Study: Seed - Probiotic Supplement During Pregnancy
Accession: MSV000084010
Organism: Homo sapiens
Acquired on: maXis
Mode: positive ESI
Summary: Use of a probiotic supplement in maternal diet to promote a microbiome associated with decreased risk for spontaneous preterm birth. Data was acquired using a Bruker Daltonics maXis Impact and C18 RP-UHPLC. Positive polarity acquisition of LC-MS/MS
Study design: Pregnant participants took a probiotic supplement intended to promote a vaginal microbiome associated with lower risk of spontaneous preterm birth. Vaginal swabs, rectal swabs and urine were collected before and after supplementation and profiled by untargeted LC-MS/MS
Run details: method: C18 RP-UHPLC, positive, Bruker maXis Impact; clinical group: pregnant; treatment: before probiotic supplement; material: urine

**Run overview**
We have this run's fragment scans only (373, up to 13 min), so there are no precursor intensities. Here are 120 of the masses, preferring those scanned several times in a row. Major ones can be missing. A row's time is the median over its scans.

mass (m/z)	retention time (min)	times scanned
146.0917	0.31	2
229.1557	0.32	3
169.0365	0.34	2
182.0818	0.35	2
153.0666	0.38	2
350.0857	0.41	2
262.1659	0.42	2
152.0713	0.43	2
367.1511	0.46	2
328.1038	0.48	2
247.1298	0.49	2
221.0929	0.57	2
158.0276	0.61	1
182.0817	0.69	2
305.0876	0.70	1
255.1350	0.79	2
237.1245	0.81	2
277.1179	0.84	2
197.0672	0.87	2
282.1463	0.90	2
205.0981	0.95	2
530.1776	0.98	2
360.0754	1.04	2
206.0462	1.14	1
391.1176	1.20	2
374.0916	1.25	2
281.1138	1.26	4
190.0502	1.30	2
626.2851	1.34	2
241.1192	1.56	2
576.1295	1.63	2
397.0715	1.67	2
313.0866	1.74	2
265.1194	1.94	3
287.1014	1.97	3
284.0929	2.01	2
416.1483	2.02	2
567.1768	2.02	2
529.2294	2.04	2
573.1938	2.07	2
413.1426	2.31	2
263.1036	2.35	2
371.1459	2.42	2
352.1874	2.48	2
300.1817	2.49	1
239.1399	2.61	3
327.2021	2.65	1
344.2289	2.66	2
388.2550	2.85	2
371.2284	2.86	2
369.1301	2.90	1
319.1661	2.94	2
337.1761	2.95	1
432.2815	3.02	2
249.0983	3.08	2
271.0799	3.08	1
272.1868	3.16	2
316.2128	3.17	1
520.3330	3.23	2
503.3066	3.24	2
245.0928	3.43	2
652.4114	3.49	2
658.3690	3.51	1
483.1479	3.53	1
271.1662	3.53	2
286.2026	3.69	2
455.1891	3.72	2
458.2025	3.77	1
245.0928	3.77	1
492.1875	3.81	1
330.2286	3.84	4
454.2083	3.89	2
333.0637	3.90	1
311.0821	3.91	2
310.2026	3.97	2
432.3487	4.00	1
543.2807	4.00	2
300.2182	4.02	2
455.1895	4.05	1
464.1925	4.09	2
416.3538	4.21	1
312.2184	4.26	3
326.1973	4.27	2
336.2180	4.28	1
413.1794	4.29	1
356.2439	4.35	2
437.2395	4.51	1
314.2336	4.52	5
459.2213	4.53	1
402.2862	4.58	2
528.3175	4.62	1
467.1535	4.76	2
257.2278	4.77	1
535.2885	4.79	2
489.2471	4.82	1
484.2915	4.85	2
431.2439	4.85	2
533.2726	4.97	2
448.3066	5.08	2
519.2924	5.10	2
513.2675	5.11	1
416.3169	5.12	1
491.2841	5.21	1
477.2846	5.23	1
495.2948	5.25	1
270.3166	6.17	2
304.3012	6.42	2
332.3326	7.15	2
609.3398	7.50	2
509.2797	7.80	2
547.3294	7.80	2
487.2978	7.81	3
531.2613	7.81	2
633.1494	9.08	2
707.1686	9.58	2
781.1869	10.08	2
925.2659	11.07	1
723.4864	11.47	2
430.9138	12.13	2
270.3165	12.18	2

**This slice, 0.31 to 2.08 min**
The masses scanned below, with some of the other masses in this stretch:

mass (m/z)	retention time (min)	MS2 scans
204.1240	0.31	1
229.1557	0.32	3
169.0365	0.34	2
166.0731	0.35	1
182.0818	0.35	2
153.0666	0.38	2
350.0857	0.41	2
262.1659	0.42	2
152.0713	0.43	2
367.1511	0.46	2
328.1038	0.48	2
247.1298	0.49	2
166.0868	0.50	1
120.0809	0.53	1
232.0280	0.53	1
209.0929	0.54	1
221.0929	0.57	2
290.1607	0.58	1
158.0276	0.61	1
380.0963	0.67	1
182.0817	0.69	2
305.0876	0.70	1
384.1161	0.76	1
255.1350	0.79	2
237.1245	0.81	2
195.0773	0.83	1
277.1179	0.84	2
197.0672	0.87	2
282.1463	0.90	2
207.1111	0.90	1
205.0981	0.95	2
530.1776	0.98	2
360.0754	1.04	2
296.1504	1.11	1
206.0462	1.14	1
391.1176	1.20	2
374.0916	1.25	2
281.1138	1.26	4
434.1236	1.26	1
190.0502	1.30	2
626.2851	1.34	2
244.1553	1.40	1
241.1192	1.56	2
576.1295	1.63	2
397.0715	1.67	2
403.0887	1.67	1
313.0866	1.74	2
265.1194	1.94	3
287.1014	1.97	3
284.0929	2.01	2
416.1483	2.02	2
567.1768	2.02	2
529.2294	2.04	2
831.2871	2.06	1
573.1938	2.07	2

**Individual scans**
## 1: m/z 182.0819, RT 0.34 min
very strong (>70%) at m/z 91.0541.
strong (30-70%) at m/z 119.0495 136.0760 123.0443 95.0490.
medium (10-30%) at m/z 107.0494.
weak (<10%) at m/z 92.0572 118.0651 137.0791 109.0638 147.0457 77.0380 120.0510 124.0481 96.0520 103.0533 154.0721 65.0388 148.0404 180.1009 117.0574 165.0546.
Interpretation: Putatively Tyrosine (C9H11NO3, [M+H]+): NC(Cc1ccc(O)cc1)C(=O)O.
Peak assignments:
- 65.0388 C5H5+
- 77.0380 C6H5+ phenyl
- 91.0541 C7H7+ benzyl/tropylium
- 95.0490 C6H7O+ (piece *c1ccc(O)cc1)
- 107.0494 C7H7O+ hydroxybenzyl
- 118.0651 C8H8N+ (CH2O2 + H2O lost)
- 119.0495 C8H7O+ (CH5NO2 lost)
- 123.0443 C7H7O2+ (C2H5NO lost)
- 136.0760 C8H10NO+ tyrosine immonium
- 165.0546 C9H9O3+ (NH3 lost)

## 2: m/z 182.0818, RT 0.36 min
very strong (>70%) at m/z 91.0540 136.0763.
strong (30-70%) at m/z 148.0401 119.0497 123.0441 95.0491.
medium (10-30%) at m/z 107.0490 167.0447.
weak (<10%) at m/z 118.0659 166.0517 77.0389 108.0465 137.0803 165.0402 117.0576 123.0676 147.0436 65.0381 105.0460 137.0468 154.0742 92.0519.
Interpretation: Tentative: Tyrosine (C9H11NO3, [M+H]+), NC(Cc1ccc(O)cc1)C(=O)O, or a close isomer. The spectrum does not separate it from 3-Hydroxyphenylalanine (NC(Cc1cccc(O)c1)C(=O)O). Belongs to Carboxylic acids and derivatives.
Peak assignments:
- 65.0381 C5H5+
- 77.0389 C6H5+
- 91.0540 C7H7+ (C2H5NO3 lost)
- 95.0491 C6H7O+ (C3H5NO2 lost)
- 107.0490 C7H7O+ (C2H5NO2 lost)
- 118.0659 C8H8N+ (CH2O2 + H2O lost)
- 119.0497 C8H7O+ (CH5NO2 lost)
- 123.0441 C7H7O2+ (C2H5NO lost)
- 136.0763 C8H10NO+ (CH2O2 lost)
- 147.0436 C9H7O2+ (H2O + NH3 lost)

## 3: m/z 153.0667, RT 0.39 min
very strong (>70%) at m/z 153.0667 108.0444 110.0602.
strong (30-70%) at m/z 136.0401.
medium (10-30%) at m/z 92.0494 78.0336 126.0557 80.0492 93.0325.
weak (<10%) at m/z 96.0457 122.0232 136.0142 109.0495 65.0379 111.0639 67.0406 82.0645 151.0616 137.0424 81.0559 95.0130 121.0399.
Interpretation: Composition C7H9N2O2+; not identified further. Confidence 1.00. Likely class: Pyridines and derivatives.
Peak assignments:
- 65.0379 C5H5+ (C2H4N2O2 lost)
- 78.0336 C5H4N+ (C2H5NO2 lost)
- 80.0492 C5H6N+ (C2H3NO2 lost)
- 82.0645 C5H8N+ (C2HNO2 lost)
- 92.0494 C6H6N+ (CH3NO2 lost)
- 108.0444 C6H6NO+ (CH3NO lost)
- 110.0602 C6H8NO+ (HNCO lost)
- 122.0232 C6H4NO2+ (CH5N lost)
- 126.0557 C6H8NO2+ (HCN lost)
- 136.0401 C7H6NO2+ (NH3 lost)

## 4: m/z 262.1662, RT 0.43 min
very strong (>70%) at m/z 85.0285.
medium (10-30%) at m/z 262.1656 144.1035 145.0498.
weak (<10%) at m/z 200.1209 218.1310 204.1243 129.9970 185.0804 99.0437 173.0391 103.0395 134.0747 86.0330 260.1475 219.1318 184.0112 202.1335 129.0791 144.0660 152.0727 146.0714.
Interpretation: [M+H]+ of CAR 5:0;O, C12H23NO5 (rule-based lipid annotation).
Peak assignments:
- 85.0285 C4H5O2+
- 99.0437 C5H7O2+
- 145.0498 C6H9O4+
- 185.0804 C9H13O4+
- 204.1243 C9H18NO4+ (C3H6O lost)
- 262.1656 C12H24NO5+ (precursor)

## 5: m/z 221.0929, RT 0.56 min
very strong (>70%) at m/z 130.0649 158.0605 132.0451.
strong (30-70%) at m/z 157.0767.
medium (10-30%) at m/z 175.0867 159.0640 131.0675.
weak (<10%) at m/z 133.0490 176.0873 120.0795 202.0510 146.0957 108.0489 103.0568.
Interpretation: Ion C11H13N2O3+, likely [M+H]+ of C11H12N2O3; structure open. Confidence 0.99.
Peak assignments:
- 130.0649 C9H8N+ (C2H5NO3 lost)
- 132.0451 C8H6NO+ (C3H7NO2 lost)
- 157.0767 C10H9N2+ (CH2O2 + H2O lost)
- 158.0605 C10H8NO+ (CH5NO2 lost)
- 175.0867 C10H11N2O+ (CH2O2 lost)
Structure candidates for C11H12N2O3 [M+H]+, most likely first:
- 39% Oxindolylalanine, NC(CC1C(=O)Nc2ccccc21)C(=O)O
- 5% 2-amino-3-(3-hydroxyindol-3-yl)propanoic acid, NC(CC1(O)C=Nc2ccccc21)C(=O)O
- 4% 2-(3-amino-2-oxo-3,4-dihydro-1H-quinolin-4-yl)acetic acid, NC1C(=O)Nc2ccccc2C1CC(=O)O
- 3% NC1CC2(O)C(O)c3ccccc3N2C1=O (in silico)
- 49% none of these

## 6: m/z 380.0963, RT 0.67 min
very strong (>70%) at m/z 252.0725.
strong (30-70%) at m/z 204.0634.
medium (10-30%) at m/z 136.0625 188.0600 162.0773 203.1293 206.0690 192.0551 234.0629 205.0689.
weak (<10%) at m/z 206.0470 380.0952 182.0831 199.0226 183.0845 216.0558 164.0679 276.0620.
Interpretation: Ion C15H19NNaO9+, likely [M+Na]+ of C15H19NO9; structure open. This ion alone may not settle the call. Confidence 0.73.
Peak assignments:
- 162.0773 C6H12NO4+
- 164.0679 C7H11NNaO2+
- 199.0226 C6H8NaO6+
- 204.0634 C9H11NNaO3+
- 252.0725 C8H14NO8+
- 380.0952 C15H19NNaO9+ (precursor)

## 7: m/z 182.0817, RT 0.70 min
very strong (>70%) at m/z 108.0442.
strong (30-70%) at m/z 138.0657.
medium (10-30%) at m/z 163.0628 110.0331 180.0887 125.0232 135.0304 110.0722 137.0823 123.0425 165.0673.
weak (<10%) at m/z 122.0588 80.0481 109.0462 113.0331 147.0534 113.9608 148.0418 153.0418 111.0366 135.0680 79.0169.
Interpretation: Ion formula probably C9H12NO3+. Confidence 0.67.
Peak assignments:
- 108.0442 C6H6NO+ (C3H6O2 lost)
- 125.0232 C6H5O3+ (C3H7N lost)
- 163.0628 C9H9NO2+•

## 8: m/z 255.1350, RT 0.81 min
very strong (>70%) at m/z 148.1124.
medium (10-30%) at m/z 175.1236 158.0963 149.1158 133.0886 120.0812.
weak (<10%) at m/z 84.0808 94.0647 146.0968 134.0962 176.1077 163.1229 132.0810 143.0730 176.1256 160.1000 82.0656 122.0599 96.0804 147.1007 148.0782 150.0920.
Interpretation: Ion C12H19N2O4+, likely [M+H]+ of C12H18N2O4; structure open. Confidence 0.91.
Peak assignments:
- 84.0808 C5H10N+
- 94.0647 C6H8N+
- 120.0812 C8H10N+
- 132.0810 C9H10N+
- 133.0886 C9H11N+•
- 134.0962 C9H12N+
- 146.0968 C10H12N+
- 148.1124 C10H14N+
- 158.0963 C11H12N+
- 163.1229 C10H15N2+ (C2H4O4 lost)
- 175.1236 C11H15N2+ (CH4O4 lost)
- 176.1077 C11H14NO+ (CH5NO3 lost)

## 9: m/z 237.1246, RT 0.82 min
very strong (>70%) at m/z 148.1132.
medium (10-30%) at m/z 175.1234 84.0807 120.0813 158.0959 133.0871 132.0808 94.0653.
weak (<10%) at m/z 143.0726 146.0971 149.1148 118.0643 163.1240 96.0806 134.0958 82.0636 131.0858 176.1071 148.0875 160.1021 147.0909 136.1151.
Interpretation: Composition C12H17N2O3+; not identified further. Confidence 0.99.
Peak assignments:
- 84.0807 C5H10N+
- 94.0653 C6H8N+
- 96.0806 C6H10N+
- 120.0813 C8H10N+
- 131.0858 C10H11+
- 132.0808 C9H10N+
- 134.0958 C9H12N+
- 146.0971 C10H12N+ (C2H5NO3 lost)
- 148.1132 C10H14N+ (C2H3NO3 lost)
- 158.0959 C11H12N+ (CH5NO3 lost)
- 163.1240 C10H15N2+ (C2H2O3 lost)
- 175.1234 C11H15N2+ (CH2O3 lost)
- 176.1071 C11H14NO+ (CH3NO2 lost)

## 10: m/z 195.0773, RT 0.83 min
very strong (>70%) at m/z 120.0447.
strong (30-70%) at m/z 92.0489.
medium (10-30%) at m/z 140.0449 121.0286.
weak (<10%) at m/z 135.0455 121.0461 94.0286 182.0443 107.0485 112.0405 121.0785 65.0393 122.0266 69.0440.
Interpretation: Likely 4-Aminohippuric acid, Nc1ccc(C(=O)NCC(=O)O)cc1 (C9H10N2O3, [M+H]+). Confidence 0.81. Likely class: Benzene and substituted derivatives.
Peak assignments:
- 92.0489 C6H6N+ (piece *c1ccc(N)cc1)
- 120.0447 C7H6NO+ (piece *C(=O)c1ccc(N)cc1)
- 121.0286 C7H5O2+ (C2H6N2O lost)
Structure candidates for C9H10N2O3 [M+H]+, most likely first:
- 81% 4-Aminohippuric acid, Nc1ccc(C(=O)NCC(=O)O)cc1
- 19% none of these

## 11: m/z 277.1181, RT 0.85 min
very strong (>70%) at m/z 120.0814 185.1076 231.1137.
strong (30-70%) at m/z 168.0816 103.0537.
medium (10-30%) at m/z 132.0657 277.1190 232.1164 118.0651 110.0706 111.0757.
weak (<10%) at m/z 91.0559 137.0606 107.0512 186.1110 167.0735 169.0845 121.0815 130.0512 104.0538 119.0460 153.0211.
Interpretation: Appears at about the same time as scan 8, and together they fit one molecule, C12H18N2O4, as [M+H]+ there and [M+Na]+ here. Without that clue: Ion C14H17N2O4+, likely [M+H]+ of C14H16N2O4; structure open. Confidence 0.93. Likely class: Carboxylic acids and derivatives.
Peak assignments:
- 103.0537 C8H7+
- 118.0651 C8H8N+
- 119.0460 C3H7N2O3+
- 120.0814 C8H10N+
- 132.0657 C5H10NO3+
- 137.0606 C8H9O2+
- 168.0816 C12H10N+
- 185.1076 C12H13N2+ (C2H4O4 lost)
- 231.1137 C13H15N2O2+ (CH2O2 lost)
- 277.1190 C14H17N2O4+ (precursor)
Structure candidates for C14H16N2O4 [M+H]+, most likely first:
- 16% N#CCCC(NC(Cc1ccccc1)C(=O)O)C(=O)O (in silico)
- 84% none of these

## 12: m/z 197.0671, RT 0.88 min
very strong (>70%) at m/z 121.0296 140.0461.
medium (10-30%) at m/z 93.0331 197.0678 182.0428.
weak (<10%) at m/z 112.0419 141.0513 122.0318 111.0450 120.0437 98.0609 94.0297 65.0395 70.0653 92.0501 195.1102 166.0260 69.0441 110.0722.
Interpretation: [M+H]+ of C7H8N4O3; best candidate, uncertain: 1,7-dimethyluric acid, Cn1c(=O)[nH]c2[nH]c(=O)n(C)c2c1=O.

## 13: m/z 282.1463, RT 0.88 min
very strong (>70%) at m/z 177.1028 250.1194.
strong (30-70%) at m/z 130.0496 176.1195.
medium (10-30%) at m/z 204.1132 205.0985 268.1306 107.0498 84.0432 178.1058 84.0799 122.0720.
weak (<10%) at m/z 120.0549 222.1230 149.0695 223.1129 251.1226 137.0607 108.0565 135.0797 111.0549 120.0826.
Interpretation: Ion C13H20N3O4+, likely [M+H]+ of C13H19N3O4; structure open. Confidence 0.74.
Peak assignments:
- 107.0498 C7H7O+
- 108.0565 C5H6N3+
- 111.0549 C5H7N2O+
- 122.0720 C6H8N3+
- 130.0496 C5H8NO3+
- 137.0607 C8H9O2+
- 176.1195 C10H14N3+
- 177.1028 C10H13N2O+
- 204.1132 C11H14N3O+ (C2H6O3 lost)
- 205.0985 C11H13N2O2+ (C2H7NO2 lost)
- 250.1194 C12H16N3O3+ (CH4O lost)
- 268.1306 C12H18N3O4+ (CH2 lost)

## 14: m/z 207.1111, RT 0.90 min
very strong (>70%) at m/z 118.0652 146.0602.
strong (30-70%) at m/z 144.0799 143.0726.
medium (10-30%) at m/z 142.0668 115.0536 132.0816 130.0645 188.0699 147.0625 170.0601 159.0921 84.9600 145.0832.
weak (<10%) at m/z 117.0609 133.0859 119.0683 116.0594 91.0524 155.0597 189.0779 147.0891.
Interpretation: Composition C9H16N2NaO2+; not identified further. This ion alone may not settle the call. Some main peaks are unassigned, so the spectrum may be mixed.

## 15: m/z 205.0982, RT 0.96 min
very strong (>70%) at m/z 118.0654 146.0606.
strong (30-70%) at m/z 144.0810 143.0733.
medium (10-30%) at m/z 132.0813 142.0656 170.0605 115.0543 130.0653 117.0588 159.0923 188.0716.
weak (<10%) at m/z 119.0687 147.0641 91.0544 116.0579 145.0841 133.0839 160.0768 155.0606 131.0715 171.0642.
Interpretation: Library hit: Tryptophan; C11H12N2O2; [M+H]+; NC(Cc1c[nH]c2ccccc12)C(=O)O.
Peak assignments:
- 91.0544 C7H7+
- 115.0543 C9H7+ (C2H6N2O2 lost)
- 118.0654 C8H8N+ (piece *c1c[nH]c2ccccc12)
- 130.0653 C9H8N+ indolylmethyl (quinolinium)
- 132.0813 C9H10N+ (piece *Cc1c[nH]c2ccccc12)
- 142.0656 C10H8N+ (CH5NO2 lost)
- 143.0733 C10H9N+•
- 144.0810 C10H10N+ (CH3NO2 lost)
- 146.0606 C9H8NO+ (C2H5NO lost)
- 159.0923 C10H11N2+ tryptophan immonium
- 170.0605 C11H8NO+ (H2O + NH3 lost)
- 188.0716 C11H10NO2+ (NH3 lost)

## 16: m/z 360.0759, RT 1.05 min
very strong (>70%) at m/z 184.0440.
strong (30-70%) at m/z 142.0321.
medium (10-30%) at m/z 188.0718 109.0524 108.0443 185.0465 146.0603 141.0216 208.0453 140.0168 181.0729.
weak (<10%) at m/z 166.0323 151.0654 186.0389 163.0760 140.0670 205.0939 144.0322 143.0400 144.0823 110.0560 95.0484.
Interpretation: Ion C14H18NO8S+, likely [M+H]+ of C14H17NO8S; structure open. Confidence 0.95. Likely class: Organooxygen compounds.
Peak assignments:
- 95.0484 C6H7O+
- 108.0443 C6H6NO+
- 109.0524 C6H7NO+•
- 140.0168 C6H6NOS+
- 141.0216 C3H9O4S+
- 142.0321 C6H8NOS+
- 146.0603 C9H8NO+
- 163.0760 C10H11O2+
- 166.0323 C8H8NOS+
- 181.0729 C9H11NO3+•
- 184.0440 C8H10NO2S+
- 188.0718 C11H10NO2+
- 208.0453 C6H10NO7+

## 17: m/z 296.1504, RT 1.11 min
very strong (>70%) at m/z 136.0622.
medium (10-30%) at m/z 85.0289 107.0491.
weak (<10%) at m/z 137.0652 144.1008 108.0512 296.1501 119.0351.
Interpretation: Composition C15H22NO5+; not identified further. A better scan would help confirm this. Some main peaks are unassigned, so the spectrum may be mixed.

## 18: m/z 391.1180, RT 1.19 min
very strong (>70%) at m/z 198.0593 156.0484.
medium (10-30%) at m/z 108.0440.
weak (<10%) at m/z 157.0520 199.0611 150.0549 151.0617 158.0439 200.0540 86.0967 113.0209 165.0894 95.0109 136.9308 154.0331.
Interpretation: Tentatively CSc1cc(NC(C)=O)ccc1OC1OC(C(=O)O)C(O)C(O)C1O or a related isomer (C15H19NO8S, [M+NH4]+). Confidence 0.66. Likely class: Organooxygen compounds.
Peak assignments:
- 108.0440 C6H6NO+
- 150.0549 C8H8NO2+
- 156.0484 C7H10NOS+
- 198.0593 C9H12NO2S+

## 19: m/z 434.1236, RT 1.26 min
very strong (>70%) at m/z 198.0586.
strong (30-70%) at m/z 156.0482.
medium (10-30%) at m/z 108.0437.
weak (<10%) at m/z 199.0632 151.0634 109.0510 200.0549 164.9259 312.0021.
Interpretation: Ion formula probably C16H24N3O9S+. Confidence 0.57.
Peak assignments:
- 108.0437 C6H6NO+
- 156.0482 C7H10NOS+
- 198.0586 C9H12NO2S+
- 200.0549 C8H10NO5+

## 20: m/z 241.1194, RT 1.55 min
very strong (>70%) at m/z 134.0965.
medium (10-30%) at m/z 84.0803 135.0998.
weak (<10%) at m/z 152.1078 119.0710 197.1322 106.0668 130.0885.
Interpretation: Ion formula probably C11H17N2O4+. A better scan would help confirm this. Confidence 0.79.
Peak assignments:
- 84.0803 C5H10N+
- 119.0710 C5H11O3+
- 134.0965 C9H12N+
- 152.1078 C9H14NO+ (C2H3NO3 lost)

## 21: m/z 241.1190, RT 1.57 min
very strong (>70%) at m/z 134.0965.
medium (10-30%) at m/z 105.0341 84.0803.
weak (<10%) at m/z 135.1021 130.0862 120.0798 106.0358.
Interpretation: Ion formula probably C11H17N2O4+. Confidence 0.81.
Peak assignments:
- 84.0803 C5H10N+
- 105.0341 C7H5O+
- 130.0862 C6H12NO2+
- 134.0965 C9H12N+

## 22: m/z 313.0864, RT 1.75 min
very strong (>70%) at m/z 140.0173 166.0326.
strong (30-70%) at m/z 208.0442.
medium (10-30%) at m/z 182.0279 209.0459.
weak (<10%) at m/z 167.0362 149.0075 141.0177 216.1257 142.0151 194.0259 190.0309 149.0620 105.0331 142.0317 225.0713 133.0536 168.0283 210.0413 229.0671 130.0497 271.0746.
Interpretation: Likely Acetaminophen mercapturate, CC(=O)Nc1ccc(O)c(SCC(NC(C)=O)C(=O)O)c1 (C13H16N2O5S, [M+H]+). Confidence 0.72. Likely class: Carboxylic acids and derivatives.
Peak assignments:
- 140.0173 C6H6NOS+
- 166.0326 C8H8NOS+
- 182.0279 C8H8NO2S+ (piece *Sc1cc(NC(C)=O)ccc1O)
- 208.0442 C10H10NO2S+
Structure candidates for C13H16N2O5S [M+H]+, most likely first:
- 72% Acetaminophen mercapturate, CC(=O)Nc1ccc(O)c(SCC(NC(C)=O)C(=O)O)c1
- 28% none of these

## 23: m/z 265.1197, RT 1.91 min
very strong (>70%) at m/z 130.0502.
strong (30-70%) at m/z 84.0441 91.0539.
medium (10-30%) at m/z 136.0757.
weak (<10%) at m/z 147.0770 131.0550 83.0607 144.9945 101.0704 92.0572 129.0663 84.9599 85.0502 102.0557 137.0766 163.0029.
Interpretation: Putatively Phenylacetylglutamine (C13H16N2O4, [M+H]+): NC(=O)CCC(NC(=O)Cc1ccccc1)C(=O)O. Compound class: Organic acids and derivatives / Carboxylic acids and derivatives.
Peak assignments:
- 83.0607 C4H7N2+
- 84.0441 C4H6NO+
- 91.0539 C7H7+ benzyl/tropylium
- 101.0704 C4H9N2O+
- 102.0557 C4H8NO2+
- 129.0663 C5H9N2O2+
- 130.0502 C5H8NO3+ (piece *C(CCC(N)=O)C(=O)O)
- 136.0757 C8H10NO+ (piece *NC(=O)Cc1ccccc1)
- 147.0770 C5H11N2O3+ (piece *NC(CCC(N)=O)C(=O)O)

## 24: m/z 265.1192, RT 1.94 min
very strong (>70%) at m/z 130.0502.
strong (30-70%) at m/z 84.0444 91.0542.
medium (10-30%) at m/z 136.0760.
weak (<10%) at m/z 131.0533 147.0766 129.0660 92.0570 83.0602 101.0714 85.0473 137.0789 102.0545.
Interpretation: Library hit: Phenylacetylglutamine; C13H16N2O4; [M+H]+; NC(=O)CCC(NC(=O)Cc1ccccc1)C(=O)O.
Peak assignments:
- 83.0602 C4H7N2+
- 84.0444 C4H6NO+
- 91.0542 C7H7+ benzyl/tropylium
- 101.0714 C4H9N2O+
- 102.0545 C4H8NO2+
- 129.0660 C5H9N2O2+
- 130.0502 C5H8NO3+ (piece *C(CCC(N)=O)C(=O)O)
- 136.0760 C8H10NO+ (piece *NC(=O)Cc1ccccc1)
- 147.0766 C5H11N2O3+ (piece *NC(CCC(N)=O)C(=O)O)

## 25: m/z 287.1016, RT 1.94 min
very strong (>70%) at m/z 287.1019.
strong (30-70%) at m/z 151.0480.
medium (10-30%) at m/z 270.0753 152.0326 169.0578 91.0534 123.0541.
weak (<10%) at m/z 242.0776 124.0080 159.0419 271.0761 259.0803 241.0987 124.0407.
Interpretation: Comes out with scan 23, and the two masses fit one molecule, C13H16N2O4, as [M+H]+ there and [M+Na]+ here. Phenylacetylglutamine, NC(=O)CCC(NC(=O)Cc1ccccc1)C(=O)O; C13H16N2O4, [M+Na]+. No standard was run. Confidence 0.95.
Peak assignments:
- 91.0534 C7H7+ benzyl/tropylium
- 123.0541 C4H8N2NaO+
- 151.0480 C5H8N2NaO2+
- 152.0326 C5H7NNaO3+
- 159.0419 C8H8NaO2+
- 169.0578 C5H10N2NaO3+
- 270.0753 C13H13NNaO4+ (NH3 lost)
- 287.1019 C13H16N2NaO4+ (precursor)
Structure candidates for C13H16N2O4 [M+Na]+, most likely first:
- 95% Phenylacetylglutamine, NC(=O)CCC(NC(=O)Cc1ccccc1)C(=O)O
- 5% none of these

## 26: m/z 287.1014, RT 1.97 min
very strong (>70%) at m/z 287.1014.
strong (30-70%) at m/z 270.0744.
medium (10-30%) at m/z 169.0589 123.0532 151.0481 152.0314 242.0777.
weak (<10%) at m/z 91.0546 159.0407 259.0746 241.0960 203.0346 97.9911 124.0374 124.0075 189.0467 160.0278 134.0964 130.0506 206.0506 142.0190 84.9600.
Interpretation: Elutes with scan 23, and together they fit one molecule, C13H16N2O4, as [M+H]+ there and [M+Na]+ here. Phenylacetylglutamine, NC(=O)CCC(NC(=O)Cc1ccccc1)C(=O)O; C13H16N2O4, [M+Na]+. No standard was run. Confidence 0.94. Likely class: Carboxylic acids and derivatives.
Peak assignments:
- 91.0546 C7H7+ benzyl/tropylium
- 123.0532 C4H8N2NaO+
- 124.0374 C4H7NNaO2+
- 130.0506 C5H8NO3+ (piece *C(CCC(N)=O)C(=O)O)
- 134.0964 C9H12N+
- 151.0481 C5H8N2NaO2+
- 152.0314 C5H7NNaO3+
- 159.0407 C5H7N2O4+
- 169.0589 C5H10N2NaO3+
- 203.0346 C11H7O4+
- 241.0960 C12H14N2NaO2+ (CH2O2 lost)
- 270.0744 C13H13NNaO4+ (NH3 lost)
- 287.1014 C13H16N2NaO4+ (precursor)
Structure candidates for C13H16N2O4 [M+Na]+, most likely first:
- 94% Phenylacetylglutamine, NC(=O)CCC(NC(=O)Cc1ccccc1)C(=O)O
- 6% none of these

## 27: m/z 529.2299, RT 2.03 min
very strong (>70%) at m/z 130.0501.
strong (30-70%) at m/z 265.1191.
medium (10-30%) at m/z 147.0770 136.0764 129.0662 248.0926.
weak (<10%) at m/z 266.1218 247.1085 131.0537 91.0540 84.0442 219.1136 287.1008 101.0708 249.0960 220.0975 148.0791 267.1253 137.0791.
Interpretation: Composition C26H33N4O8+; not identified further. Confidence 1.00.
Peak assignments:
- 91.0540 C7H7+
- 129.0662 C5H9N2O2+
- 130.0501 C5H8NO3+
- 136.0764 C8H10NO+
- 147.0770 C5H11N2O3+
- 247.1085 C13H15N2O3+
- 248.0926 C13H14NO4+
- 265.1191 C13H17N2O4+

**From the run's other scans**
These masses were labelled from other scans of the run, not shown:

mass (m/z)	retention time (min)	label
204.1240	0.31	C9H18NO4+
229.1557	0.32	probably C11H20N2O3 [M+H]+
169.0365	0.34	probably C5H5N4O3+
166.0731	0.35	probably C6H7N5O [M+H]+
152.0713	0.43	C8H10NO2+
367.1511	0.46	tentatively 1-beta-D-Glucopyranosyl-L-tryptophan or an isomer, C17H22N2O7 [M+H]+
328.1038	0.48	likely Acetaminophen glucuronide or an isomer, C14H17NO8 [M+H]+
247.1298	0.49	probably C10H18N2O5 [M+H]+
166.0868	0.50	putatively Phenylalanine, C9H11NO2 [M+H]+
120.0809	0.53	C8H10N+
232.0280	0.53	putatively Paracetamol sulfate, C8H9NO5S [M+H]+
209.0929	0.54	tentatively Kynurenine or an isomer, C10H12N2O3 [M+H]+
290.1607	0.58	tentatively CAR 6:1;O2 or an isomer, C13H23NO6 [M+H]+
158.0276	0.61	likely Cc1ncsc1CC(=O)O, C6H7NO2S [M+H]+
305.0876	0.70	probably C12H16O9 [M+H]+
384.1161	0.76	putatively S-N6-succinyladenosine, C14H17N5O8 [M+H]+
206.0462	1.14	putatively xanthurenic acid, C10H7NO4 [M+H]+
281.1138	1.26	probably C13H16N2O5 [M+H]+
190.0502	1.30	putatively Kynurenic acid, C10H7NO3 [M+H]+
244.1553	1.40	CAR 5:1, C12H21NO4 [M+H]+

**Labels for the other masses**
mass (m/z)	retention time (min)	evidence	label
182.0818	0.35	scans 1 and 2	putatively Tyrosine, C9H11NO3 [M+H]+
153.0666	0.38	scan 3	C7H9N2O2+
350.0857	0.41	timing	probably [M+Na]+ of the molecule that gives 328.1038 (likely Acetaminophen glucuronide or an isomer)
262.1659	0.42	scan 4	CAR 5:0;O, C12H23NO5 [M+H]+
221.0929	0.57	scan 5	probably C11H12N2O3 [M+H]+
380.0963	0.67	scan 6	probably C15H19NO9 [M+Na]+
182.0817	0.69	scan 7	tentatively C9H12NO3+
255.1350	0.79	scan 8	probably C12H18N2O4 [M+H]+
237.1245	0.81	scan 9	C12H17N2O3+
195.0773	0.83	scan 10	likely 4-Aminohippuric acid, C9H10N2O3 [M+H]+
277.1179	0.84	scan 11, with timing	probably C14H16N2O4 [M+H]+, though it may just be [M+Na]+ of the molecule that gives 255.1350 (C12H18N2O4)
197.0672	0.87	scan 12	tentatively 1,7-dimethyluric acid, C7H8N4O3 [M+H]+
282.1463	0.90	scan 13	probably C13H19N3O4 [M+H]+
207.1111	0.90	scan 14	probably C9H16N2NaO2+ (the spectrum may be mixed)
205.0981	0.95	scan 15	putatively Tryptophan, C11H12N2O2 [M+H]+
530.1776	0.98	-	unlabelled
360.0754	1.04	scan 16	probably C14H17NO8S [M+H]+
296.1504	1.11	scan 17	probably C15H22NO5+ (the spectrum may be mixed)
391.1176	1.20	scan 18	tentatively CSc1cc(NC(C)=O)ccc1OC1OC(C(=O)O)C(O)C(O)C1O or an isomer, C15H19NO8S [M+NH4]+
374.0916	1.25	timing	probably [M+H]+ of the molecule that gives 391.1176 (tentatively CSc1cc(NC(C)=O)ccc1OC1OC(C(=O)O)C(O)C(O)C1O or an isomer)
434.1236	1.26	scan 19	tentatively C16H24N3O9S+
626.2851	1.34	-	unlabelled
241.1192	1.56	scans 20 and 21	tentatively C11H17N2O4+
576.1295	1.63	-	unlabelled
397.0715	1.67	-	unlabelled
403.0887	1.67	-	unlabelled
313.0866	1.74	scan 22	likely Acetaminophen mercapturate, C13H16N2O5S [M+H]+
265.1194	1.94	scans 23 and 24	putatively Phenylacetylglutamine, C13H16N2O4 [M+H]+
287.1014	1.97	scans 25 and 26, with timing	probably [M+Na]+ of the molecule that gives 265.1194 (putatively Phenylacetylglutamine)
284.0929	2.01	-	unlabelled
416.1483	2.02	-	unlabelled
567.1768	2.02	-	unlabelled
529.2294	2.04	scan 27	C26H33N4O8+
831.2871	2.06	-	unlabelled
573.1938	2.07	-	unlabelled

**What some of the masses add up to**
- At 0.48 min, 2 masses probably come from one molecule, likely Acetaminophen glucuronide or an isomer (C14H17NO8): 328.1038 [M+H]+ and 350.0857 [M+Na]+.
- At 1.20 min, 2 masses probably come from one molecule, tentatively CSc1cc(NC(C)=O)ccc1OC1OC(C(=O)O)C(O)C(O)C1O or an isomer (C15H19NO8S): 391.1176 [M+NH4]+ and 374.0916 [M+H]+.
- At 1.94 min, 2 masses probably come from one molecule, putatively Phenylacetylglutamine (C13H16N2O4): 265.1194 [M+H]+ and 287.1014 [M+Na]+.